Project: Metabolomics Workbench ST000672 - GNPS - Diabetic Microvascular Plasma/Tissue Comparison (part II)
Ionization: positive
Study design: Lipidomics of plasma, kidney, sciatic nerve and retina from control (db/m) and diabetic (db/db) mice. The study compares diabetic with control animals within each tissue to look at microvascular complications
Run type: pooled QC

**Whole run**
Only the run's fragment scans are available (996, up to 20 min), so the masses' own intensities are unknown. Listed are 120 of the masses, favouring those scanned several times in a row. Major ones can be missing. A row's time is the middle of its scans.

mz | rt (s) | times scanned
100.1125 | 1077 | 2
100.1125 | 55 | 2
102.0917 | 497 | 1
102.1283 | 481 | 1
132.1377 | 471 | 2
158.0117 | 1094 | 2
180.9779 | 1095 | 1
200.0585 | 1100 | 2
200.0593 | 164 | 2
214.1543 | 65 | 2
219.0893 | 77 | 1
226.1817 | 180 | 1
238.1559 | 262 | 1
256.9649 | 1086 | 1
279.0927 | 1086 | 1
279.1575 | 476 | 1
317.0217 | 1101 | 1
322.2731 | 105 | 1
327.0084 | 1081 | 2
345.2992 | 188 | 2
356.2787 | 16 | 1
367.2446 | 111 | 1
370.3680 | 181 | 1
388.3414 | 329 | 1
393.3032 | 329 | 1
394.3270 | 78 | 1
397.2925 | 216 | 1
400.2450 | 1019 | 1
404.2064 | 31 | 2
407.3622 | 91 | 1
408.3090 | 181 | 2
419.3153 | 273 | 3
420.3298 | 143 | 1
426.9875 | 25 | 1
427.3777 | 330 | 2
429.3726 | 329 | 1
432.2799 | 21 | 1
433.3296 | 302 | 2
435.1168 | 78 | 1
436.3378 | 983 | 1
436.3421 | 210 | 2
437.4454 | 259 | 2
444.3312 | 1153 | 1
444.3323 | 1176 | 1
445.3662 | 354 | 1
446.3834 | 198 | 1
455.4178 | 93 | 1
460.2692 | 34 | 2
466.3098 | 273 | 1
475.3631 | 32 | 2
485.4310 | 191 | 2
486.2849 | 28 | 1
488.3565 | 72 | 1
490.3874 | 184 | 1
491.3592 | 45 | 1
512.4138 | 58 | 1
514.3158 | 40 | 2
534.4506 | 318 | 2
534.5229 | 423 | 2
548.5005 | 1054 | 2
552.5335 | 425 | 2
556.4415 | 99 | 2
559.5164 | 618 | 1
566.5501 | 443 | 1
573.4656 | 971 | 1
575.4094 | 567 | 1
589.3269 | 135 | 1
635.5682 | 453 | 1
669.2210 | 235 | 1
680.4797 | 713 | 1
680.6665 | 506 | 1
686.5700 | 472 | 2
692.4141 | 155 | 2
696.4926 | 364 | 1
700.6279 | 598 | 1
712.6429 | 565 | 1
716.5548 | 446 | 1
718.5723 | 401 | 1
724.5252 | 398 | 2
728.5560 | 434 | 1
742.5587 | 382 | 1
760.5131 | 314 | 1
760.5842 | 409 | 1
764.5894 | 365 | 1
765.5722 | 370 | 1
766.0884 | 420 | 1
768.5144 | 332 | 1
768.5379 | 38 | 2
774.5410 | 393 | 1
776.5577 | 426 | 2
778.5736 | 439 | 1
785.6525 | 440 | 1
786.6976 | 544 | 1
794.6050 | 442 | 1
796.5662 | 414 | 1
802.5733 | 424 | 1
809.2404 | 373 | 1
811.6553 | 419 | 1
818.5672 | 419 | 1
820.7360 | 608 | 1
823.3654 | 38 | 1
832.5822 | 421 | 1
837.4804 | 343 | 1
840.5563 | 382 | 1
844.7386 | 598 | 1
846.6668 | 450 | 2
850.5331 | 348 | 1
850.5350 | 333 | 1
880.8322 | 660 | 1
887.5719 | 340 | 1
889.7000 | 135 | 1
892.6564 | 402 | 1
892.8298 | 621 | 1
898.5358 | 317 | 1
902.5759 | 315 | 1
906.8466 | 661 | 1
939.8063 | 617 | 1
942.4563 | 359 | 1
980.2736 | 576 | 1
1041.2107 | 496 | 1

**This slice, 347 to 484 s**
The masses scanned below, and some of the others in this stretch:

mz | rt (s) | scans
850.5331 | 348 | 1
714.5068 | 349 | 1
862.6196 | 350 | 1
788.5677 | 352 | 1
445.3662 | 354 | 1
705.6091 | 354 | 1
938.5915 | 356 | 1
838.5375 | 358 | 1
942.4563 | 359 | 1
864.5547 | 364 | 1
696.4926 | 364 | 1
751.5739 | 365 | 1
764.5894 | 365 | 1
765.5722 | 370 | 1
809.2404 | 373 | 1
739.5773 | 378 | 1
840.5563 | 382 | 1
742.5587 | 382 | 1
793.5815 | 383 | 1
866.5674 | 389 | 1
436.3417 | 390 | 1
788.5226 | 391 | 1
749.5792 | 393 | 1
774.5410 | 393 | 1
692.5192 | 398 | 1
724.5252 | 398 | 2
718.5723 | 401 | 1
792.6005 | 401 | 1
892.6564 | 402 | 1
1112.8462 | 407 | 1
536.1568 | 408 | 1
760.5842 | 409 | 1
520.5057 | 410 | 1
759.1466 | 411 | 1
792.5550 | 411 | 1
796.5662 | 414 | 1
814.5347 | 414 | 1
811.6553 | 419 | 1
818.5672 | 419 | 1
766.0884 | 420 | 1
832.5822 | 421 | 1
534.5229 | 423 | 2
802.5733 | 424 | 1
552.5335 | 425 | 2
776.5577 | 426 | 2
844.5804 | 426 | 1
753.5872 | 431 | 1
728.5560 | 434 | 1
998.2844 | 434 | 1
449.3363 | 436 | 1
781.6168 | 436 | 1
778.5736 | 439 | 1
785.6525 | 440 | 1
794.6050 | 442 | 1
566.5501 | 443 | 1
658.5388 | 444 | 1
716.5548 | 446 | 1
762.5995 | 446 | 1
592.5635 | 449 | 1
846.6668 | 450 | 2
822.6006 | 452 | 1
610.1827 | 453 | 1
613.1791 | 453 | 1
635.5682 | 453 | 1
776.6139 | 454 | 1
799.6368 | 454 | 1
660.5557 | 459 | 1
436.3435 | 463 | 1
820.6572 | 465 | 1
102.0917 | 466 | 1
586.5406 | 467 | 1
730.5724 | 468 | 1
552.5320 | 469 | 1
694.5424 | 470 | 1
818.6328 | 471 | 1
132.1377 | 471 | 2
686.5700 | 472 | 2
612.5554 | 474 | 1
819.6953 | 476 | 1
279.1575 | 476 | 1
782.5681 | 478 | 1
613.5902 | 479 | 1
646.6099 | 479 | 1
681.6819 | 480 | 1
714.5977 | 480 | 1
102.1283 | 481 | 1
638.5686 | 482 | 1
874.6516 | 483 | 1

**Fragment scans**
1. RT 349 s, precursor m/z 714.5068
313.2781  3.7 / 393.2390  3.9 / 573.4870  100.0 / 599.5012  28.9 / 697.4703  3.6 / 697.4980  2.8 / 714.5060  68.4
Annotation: Lipid: PE 34:3 (C39H72NO8P, [M+H]+). Sum composition; the individual chains are not resolved.
Assigned peaks:
- 714.5060: C39H73NO8P+ (precursor)
- 573.4870: C37H65O4+ (C2H8NO4P lost)

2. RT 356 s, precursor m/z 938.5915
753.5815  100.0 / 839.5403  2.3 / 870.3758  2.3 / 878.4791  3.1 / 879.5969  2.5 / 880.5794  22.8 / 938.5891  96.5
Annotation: [M+H]+ of PS 48:11, C54H84NO10P.
Assigned peaks:
- 938.5891: C54H85NO10P+ (precursor)
- 880.5794: C52H83NO8P+ (C2H2O2 lost)

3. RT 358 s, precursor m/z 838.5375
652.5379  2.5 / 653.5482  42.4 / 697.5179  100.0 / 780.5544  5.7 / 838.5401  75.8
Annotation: Level 3: PE 44:11 | C49H76NO8P | [M+H]+.
Assigned peaks:
- 838.5401: C49H77NO8P+ (precursor)
- 697.5179: C47H69O4+ (C2H8NO4P lost)
- 653.5482: C43H73O4+ (C6H4NO4P lost)

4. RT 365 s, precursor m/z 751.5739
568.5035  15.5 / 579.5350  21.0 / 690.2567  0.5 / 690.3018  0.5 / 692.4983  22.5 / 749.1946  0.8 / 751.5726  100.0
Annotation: Likely the lipid SM 36:2;O2 (C41H81N2O6P, [M+Na]+). This scan alone may not settle the call.
Assigned peaks:
- 751.5726: C41H81N2NaO6P+ (precursor)
- 692.4983: C38H72NNaO6P+ (C3H9N lost)

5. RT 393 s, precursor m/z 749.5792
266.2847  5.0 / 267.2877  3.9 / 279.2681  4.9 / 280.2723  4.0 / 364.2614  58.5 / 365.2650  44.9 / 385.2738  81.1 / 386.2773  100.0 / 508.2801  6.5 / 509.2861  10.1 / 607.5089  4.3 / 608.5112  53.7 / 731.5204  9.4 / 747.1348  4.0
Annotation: Candidate ion formulas, none certain: C40H82N2O8P+, score 0.20. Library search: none.

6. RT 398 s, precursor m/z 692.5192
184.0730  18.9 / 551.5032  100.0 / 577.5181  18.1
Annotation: Ion formula C37H75NO8P+; adduct and structure open. Likely class: Glycerophospholipids. This scan alone may not settle the call.
Assigned peaks:
- 551.5032: C35H67O4+ (C2H8NO4P lost)
- 184.0730: C5H15NO4P+

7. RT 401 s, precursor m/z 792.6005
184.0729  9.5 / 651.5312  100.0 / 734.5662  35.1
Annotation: A weak lead: HexCer 38:2;O3, C44H83NO9, [M+Na]+. This ion alone may not settle the call.

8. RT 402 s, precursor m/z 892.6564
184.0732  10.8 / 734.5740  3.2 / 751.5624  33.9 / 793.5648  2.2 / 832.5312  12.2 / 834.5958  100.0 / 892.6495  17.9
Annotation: Ion formula probably C48H94NO11S+. This scan alone may not settle the call.

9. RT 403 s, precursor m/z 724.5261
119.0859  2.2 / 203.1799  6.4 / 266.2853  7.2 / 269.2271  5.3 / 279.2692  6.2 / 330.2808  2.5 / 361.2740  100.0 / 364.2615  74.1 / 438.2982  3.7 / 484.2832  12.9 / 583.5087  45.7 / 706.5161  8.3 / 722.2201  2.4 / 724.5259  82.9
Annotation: A weak lead: PE O-36:5, C41H74NO7P, [M+H]+.
Assigned peaks:
- 724.5259: C41H75NO7P+ (precursor)
- 706.5161: C41H73NO6P+ (H2O lost)
- 583.5087: C39H67O3+ (C2H8NO4P lost)
- 484.2832: C25H43NO6P+
- 361.2740: C23H37O3+
- 279.2692: C19H35O+
- 269.2271: C20H29+
- 266.2853: C18H36N+
- 203.1799: C15H23+

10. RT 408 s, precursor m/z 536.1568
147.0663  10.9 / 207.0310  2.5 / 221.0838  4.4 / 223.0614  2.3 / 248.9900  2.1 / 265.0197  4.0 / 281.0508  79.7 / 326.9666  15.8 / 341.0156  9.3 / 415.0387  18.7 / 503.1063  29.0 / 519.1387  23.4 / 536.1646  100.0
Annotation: Likely siloxane background ion.

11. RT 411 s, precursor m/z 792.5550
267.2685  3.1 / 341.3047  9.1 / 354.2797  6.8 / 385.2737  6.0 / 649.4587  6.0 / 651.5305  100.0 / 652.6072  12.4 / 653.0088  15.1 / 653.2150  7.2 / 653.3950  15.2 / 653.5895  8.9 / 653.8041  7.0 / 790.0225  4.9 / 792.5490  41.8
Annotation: phosphatidylethanolamine; PE 40:6; C45H78NO8P; [M+H]+.
Assigned peaks:
- 792.5490: C45H79NO8P+ (precursor)
- 653.5895: C44H77O3+ (CH2NO5P lost)
- 652.6072: C44H78NO2+ (CHO6P lost)
- 649.4587: C38H66O6P+ (C7H13NO2 lost)
- 354.2797: C24H36NO+
- 341.3047: C21H41O3+

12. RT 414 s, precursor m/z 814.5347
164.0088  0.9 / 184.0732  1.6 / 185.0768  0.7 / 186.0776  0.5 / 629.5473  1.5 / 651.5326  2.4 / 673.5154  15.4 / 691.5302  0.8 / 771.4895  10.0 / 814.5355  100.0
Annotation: Elutes with scan 11, and together they fit one molecule, C45H78NO8P, as [M+H]+ there and [M+Na]+ here. That would make the ion C45H78NNaO8P+.

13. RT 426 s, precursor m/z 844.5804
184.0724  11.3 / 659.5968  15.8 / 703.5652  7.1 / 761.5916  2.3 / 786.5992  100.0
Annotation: Ion formula probably C49H83NO8P+.

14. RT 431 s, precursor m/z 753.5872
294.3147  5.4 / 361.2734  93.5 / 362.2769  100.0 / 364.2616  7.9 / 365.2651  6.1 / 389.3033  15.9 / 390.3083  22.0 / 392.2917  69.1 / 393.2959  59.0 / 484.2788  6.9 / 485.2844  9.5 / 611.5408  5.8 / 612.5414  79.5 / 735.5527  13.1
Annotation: Candidate ion formulas, none certain: C43H82N2O6P+, score 0.14. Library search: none.

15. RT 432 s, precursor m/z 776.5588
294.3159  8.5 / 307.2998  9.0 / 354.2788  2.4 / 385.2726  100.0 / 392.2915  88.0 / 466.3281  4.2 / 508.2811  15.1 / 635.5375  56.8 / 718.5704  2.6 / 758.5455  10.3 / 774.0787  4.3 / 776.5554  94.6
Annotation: A weak lead: PE O-40:7, C45H78NO7P, [M+H]+.
Assigned peaks:
- 776.5554: C45H79NO7P+ (precursor)
- 758.5455: C45H77NO6P+ (H2O lost)
- 508.2811: C27H43NO6P+
- 392.2915: C20H43NO4P+
- 307.2998: C21H39O+
- 294.3159: C20H40N+

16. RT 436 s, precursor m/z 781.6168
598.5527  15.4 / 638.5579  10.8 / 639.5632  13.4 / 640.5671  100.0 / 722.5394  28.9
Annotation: Likely the lipid SM 38:1;O2 (C43H87N2O6P, [M+Na]+).
Assigned peaks:
- 638.5579: C37H78NNaO3P+ (C6H9NO3 lost)

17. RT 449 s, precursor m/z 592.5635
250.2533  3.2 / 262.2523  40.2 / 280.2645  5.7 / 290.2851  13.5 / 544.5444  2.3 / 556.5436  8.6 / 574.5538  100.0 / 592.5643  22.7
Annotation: A weak lead: Cer 38:2;O2, C38H73NO3, [M+H]+.
Assigned peaks:
- 592.5643: C38H74NO3+ (precursor)
- 574.5538: C38H72NO2+ (H2O lost)
- 556.5436: C38H70NO+ (2 H2O lost)
- 290.2851: C20H36N+
- 280.2645: C18H34NO+
- 262.2523: C18H32N+

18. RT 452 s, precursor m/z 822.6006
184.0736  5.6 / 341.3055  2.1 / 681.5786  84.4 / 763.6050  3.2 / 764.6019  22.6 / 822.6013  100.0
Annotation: Ion formula C47H85NO8P+; adduct and structure open.

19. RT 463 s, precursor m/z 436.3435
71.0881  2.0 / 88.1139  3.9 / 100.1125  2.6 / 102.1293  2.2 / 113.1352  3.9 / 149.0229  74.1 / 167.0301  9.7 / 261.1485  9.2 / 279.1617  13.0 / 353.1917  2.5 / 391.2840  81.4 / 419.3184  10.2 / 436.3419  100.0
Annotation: Ion C26H46NO4+, likely [M+NH4]+ of C26H42O4; structure open. Likely class: Benzene and substituted derivatives.
Assigned peaks:
- 436.3419: C26H46NO4+ (precursor)
- 419.3184: C26H43O4+ (NH3 lost)
- 391.2840: C24H39O4+ (C2H7N lost)
- 149.0229: C8H5O3+

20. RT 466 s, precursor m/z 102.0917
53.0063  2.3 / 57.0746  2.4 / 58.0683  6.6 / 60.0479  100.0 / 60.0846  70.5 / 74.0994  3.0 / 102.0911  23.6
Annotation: Ion formula probably C5H12NO+.

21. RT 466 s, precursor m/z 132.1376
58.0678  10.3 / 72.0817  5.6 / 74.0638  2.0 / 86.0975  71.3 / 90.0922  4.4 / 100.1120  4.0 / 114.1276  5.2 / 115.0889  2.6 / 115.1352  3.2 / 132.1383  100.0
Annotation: Ion C7H18NO+, likely [M+H]+ of C7H17NO; structure open. Likely class: Organonitrogen compounds.
Structure candidates for C7H17NO [M+H]+, most likely first:
- 13% N-methyl-N-propylpropan-1-amine oxide, CCC[N+](C)([O-])CCC (in silico)
- 87% none of these
Assigned peaks:
- 132.1383: C7H18NO+ (precursor)
- 114.1276: C7H16N+ (H2O lost)
- 100.1120: C6H14N+ (CH4O lost)
- 90.0922: C4H12NO+ (C3H6 lost)
- 86.0975: C5H12N+ (C2H6O lost)
- 72.0817: C4H10N+ (C3H8O lost)

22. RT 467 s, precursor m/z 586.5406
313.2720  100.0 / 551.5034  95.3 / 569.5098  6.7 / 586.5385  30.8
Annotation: Fragments are those of a diacylglycerol. Mass fits DG 16:0_16:0, C35H68O5, as [M+NH4]+.
Assigned peaks:
- 586.5385: C35H72NO5+ (precursor)
- 569.5098: C35H69O5+ (NH3 lost)
- 551.5034: C35H67O4+ (H2O + NH3 lost)
- 313.2720: C19H37O3+

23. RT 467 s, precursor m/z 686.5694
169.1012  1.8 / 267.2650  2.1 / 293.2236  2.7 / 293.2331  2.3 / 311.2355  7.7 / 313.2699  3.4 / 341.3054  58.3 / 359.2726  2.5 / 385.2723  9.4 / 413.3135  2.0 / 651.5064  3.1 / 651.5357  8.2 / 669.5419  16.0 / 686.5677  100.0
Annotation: Level 3: DG 18:0_22:6 | C43H72O5 | [M+NH4]+.
Assigned peaks:
- 686.5677: C43H76NO5+ (precursor)
- 669.5419: C43H73O5+ (NH3 lost)
- 651.5357: C43H71O4+ (H2O + NH3 lost)
- 385.2723: C25H37O3+
- 359.2726: C27H35+
- 341.3054: C21H41O3+
- 311.2355: C22H31O+

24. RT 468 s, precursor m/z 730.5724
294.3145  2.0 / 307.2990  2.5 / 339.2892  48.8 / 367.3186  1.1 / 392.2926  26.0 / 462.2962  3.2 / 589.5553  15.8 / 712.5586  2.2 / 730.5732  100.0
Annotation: Ion C41H81NO7P+, likely [M+H]+ of C41H80NO7P; structure open. Likely class: Glycerophospholipids.
Assigned peaks:
- 730.5732: C41H81NO7P+ (precursor)
- 712.5586: C41H79NO6P+ (H2O lost)
- 589.5553: C39H73O3+ (C2H8NO4P lost)
- 462.2962: C23H45NO6P+
- 339.2892: C21H39O3+
- 307.2990: C21H39O+
- 294.3145: C20H40N+

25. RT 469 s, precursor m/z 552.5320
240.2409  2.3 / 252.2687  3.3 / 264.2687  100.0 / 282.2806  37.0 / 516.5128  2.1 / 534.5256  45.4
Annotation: Level 3: Cer 18:1;O2/17:0 | C35H69NO3 | [M+H]+. Double-bond positions are not determined.
Assigned peaks:
- 534.5256: C35H68NO2+ (H2O lost)
- 282.2806: C18H36NO+
- 264.2687: C18H34N+

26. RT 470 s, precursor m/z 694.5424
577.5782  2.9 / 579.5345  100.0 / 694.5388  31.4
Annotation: Ion formula probably C37H77NO8P+. This scan alone may not settle the call.

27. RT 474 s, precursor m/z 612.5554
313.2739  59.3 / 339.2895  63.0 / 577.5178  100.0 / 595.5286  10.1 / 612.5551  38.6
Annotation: The fragments point to diacylglycerol: DG 16:0_18:1, C37H70O5, [M+NH4]+.
Assigned peaks:
- 612.5551: C37H74NO5+ (precursor)
- 595.5286: C37H71O5+ (NH3 lost)
- 577.5178: C37H69O4+ (H2O + NH3 lost)
- 339.2895: C21H39O3+
- 313.2739: C19H37O3+

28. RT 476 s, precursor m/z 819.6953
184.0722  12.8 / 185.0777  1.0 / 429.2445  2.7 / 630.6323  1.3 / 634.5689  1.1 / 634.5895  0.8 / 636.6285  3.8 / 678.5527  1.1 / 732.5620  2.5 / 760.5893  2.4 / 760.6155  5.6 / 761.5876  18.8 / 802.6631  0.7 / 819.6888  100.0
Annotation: Ion formula probably C46H96N2O7P+.

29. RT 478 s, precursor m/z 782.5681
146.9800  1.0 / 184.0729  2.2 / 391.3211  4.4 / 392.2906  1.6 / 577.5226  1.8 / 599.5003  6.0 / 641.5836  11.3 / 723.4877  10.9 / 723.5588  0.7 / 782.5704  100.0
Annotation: Ion formula probably C42H82NNaO8P+.
Assigned peaks:
- 782.5704: C42H82NNaO8P+ (precursor)
- 641.5836: C41H78NaO3+ (CH4NO5P lost)

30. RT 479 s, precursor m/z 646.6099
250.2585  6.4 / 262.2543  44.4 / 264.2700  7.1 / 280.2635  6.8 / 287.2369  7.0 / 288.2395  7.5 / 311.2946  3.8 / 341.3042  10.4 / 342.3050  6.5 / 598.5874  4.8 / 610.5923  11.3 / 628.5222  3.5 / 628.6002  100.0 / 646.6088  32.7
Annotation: Ion C42H80NO3+, likely [M+H]+ of C42H79NO3; structure open. Likely class: Sphingolipids.
Assigned peaks:
- 646.6088: C42H80NO3+ (precursor)
- 628.6002: C42H78NO2+ (H2O lost)
- 610.5923: C42H76NO+ (2 H2O lost)
- 341.3042: C21H41O3+
- 287.2369: C20H31O+
- 280.2635: C18H34NO+
- 264.2700: C18H34N+
- 262.2543: C18H32N+

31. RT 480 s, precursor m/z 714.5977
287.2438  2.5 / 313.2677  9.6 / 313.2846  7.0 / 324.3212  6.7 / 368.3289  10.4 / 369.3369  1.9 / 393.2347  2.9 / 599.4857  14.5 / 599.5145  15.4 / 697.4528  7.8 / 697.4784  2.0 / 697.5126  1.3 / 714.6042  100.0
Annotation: Ion formula probably C43H81NNaO5+. This ion alone may not settle the call.
Assigned peaks:
- 714.6042: C43H81NNaO5+ (precursor)
- 599.4857: C36H66NNaO4+•
- 369.3369: C23H45O3+

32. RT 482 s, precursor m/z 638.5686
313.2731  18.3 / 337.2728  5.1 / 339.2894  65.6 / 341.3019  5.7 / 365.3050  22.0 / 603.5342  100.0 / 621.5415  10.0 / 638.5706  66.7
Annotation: DG 36:2, C39H72O5, [M+NH4]+; diacylglycerol by its class-specific fragments.
Assigned peaks:
- 638.5706: C39H76NO5+ (precursor)
- 621.5415: C39H73O5+ (NH3 lost)
- 603.5342: C39H71O4+ (H2O + NH3 lost)
- 365.3050: C23H41O3+
- 339.2894: C21H39O3+
- 337.2728: C21H37O3+
- 313.2731: C19H37O3+

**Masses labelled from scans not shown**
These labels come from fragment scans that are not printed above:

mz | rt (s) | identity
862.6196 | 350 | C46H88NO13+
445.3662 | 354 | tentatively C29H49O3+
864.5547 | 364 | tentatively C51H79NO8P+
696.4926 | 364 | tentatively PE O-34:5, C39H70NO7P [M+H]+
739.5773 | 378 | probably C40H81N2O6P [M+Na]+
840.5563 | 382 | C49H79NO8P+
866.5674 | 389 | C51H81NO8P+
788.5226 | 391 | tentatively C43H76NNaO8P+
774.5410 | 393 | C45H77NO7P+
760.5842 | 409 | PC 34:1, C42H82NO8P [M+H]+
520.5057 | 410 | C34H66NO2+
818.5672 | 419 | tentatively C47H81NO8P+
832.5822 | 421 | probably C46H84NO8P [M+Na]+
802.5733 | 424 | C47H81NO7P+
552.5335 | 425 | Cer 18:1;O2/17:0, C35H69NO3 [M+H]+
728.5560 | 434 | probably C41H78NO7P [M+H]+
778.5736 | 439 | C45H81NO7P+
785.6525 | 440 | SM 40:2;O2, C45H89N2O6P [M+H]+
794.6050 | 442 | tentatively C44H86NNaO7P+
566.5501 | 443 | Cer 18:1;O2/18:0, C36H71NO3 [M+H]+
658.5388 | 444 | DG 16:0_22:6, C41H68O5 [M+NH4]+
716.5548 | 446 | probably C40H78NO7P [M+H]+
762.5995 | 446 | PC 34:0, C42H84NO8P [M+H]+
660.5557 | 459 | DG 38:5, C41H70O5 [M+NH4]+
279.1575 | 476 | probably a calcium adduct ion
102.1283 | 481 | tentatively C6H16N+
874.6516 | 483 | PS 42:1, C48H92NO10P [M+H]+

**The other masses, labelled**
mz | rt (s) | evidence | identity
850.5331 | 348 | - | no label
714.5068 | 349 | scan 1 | PE 34:3, C39H72NO8P [M+H]+
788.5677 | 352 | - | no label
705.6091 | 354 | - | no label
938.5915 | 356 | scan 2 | PS 48:11, C54H84NO10P [M+H]+
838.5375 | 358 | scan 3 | PE 44:11, C49H76NO8P [M+H]+
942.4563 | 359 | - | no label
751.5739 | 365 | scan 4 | likely SM 36:2;O2, C41H81N2O6P [M+Na]+
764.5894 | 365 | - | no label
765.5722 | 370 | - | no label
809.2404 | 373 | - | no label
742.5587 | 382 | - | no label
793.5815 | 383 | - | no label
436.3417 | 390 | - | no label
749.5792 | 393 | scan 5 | no label
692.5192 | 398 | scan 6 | probably C37H75NO8P+
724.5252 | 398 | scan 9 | tentatively PE O-36:5, C41H74NO7P [M+H]+
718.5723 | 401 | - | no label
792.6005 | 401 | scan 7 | tentatively HexCer 38:2;O3, C44H83NO9 [M+Na]+
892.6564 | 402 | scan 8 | tentatively C48H94NO11S+
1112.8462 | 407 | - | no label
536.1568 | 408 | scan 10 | probably a siloxane background ion
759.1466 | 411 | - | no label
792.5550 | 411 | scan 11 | PE 40:6, C45H78NO8P [M+H]+
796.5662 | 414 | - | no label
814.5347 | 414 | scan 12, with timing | probably [M+Na]+ of the molecule that gives 792.5550 (PE 40:6)
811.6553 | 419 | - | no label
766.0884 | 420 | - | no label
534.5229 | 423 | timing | probably [M+H-H2O]+ of the molecule that gives 552.5335 (Cer 18:1;O2/17:0)
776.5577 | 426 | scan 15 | tentatively PE O-40:7, C45H78NO7P [M+H]+
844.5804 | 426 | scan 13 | tentatively C49H83NO8P+
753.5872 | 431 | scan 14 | no label
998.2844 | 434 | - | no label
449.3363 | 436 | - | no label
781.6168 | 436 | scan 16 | likely SM 38:1;O2, C43H87N2O6P [M+Na]+
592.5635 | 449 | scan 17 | tentatively Cer 38:2;O2, C38H73NO3 [M+H]+
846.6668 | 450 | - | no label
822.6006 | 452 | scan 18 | probably C47H85NO8P+
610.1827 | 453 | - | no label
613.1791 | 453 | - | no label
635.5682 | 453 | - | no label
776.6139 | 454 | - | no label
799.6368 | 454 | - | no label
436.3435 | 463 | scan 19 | probably C26H42O4 [M+NH4]+
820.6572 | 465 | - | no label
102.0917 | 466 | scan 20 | tentatively C5H12NO+
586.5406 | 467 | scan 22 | DG 16:0_16:0, C35H68O5 [M+NH4]+
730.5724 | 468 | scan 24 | probably C41H80NO7P [M+H]+
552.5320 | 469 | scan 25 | Cer 18:1;O2/17:0, C35H69NO3 [M+H]+
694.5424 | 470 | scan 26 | tentatively C37H77NO8P+
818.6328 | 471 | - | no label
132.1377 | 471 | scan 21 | probably C7H17NO [M+H]+
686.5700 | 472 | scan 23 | DG 18:0_22:6, C43H72O5 [M+NH4]+
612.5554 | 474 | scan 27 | DG 16:0_18:1, C37H70O5 [M+NH4]+
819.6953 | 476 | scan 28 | tentatively C46H96N2O7P+
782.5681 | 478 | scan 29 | tentatively C42H82NNaO8P+
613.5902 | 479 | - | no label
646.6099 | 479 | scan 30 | probably C42H79NO3 [M+H]+
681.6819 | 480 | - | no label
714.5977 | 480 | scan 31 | tentatively C43H81NNaO5+
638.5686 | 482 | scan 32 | DG 36:2, C39H72O5 [M+NH4]+

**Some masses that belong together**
- At 411 s, 2 masses probably come from one molecule, PE 40:6 (C45H78NO8P): 792.5550 [M+H]+ and 814.5347 [M+Na]+.
- At 425 s, 2 masses probably come from one molecule, Cer 18:1;O2/17:0 (C35H69NO3): 552.5335 [M+H]+ and 534.5229 [M+H-H2O]+.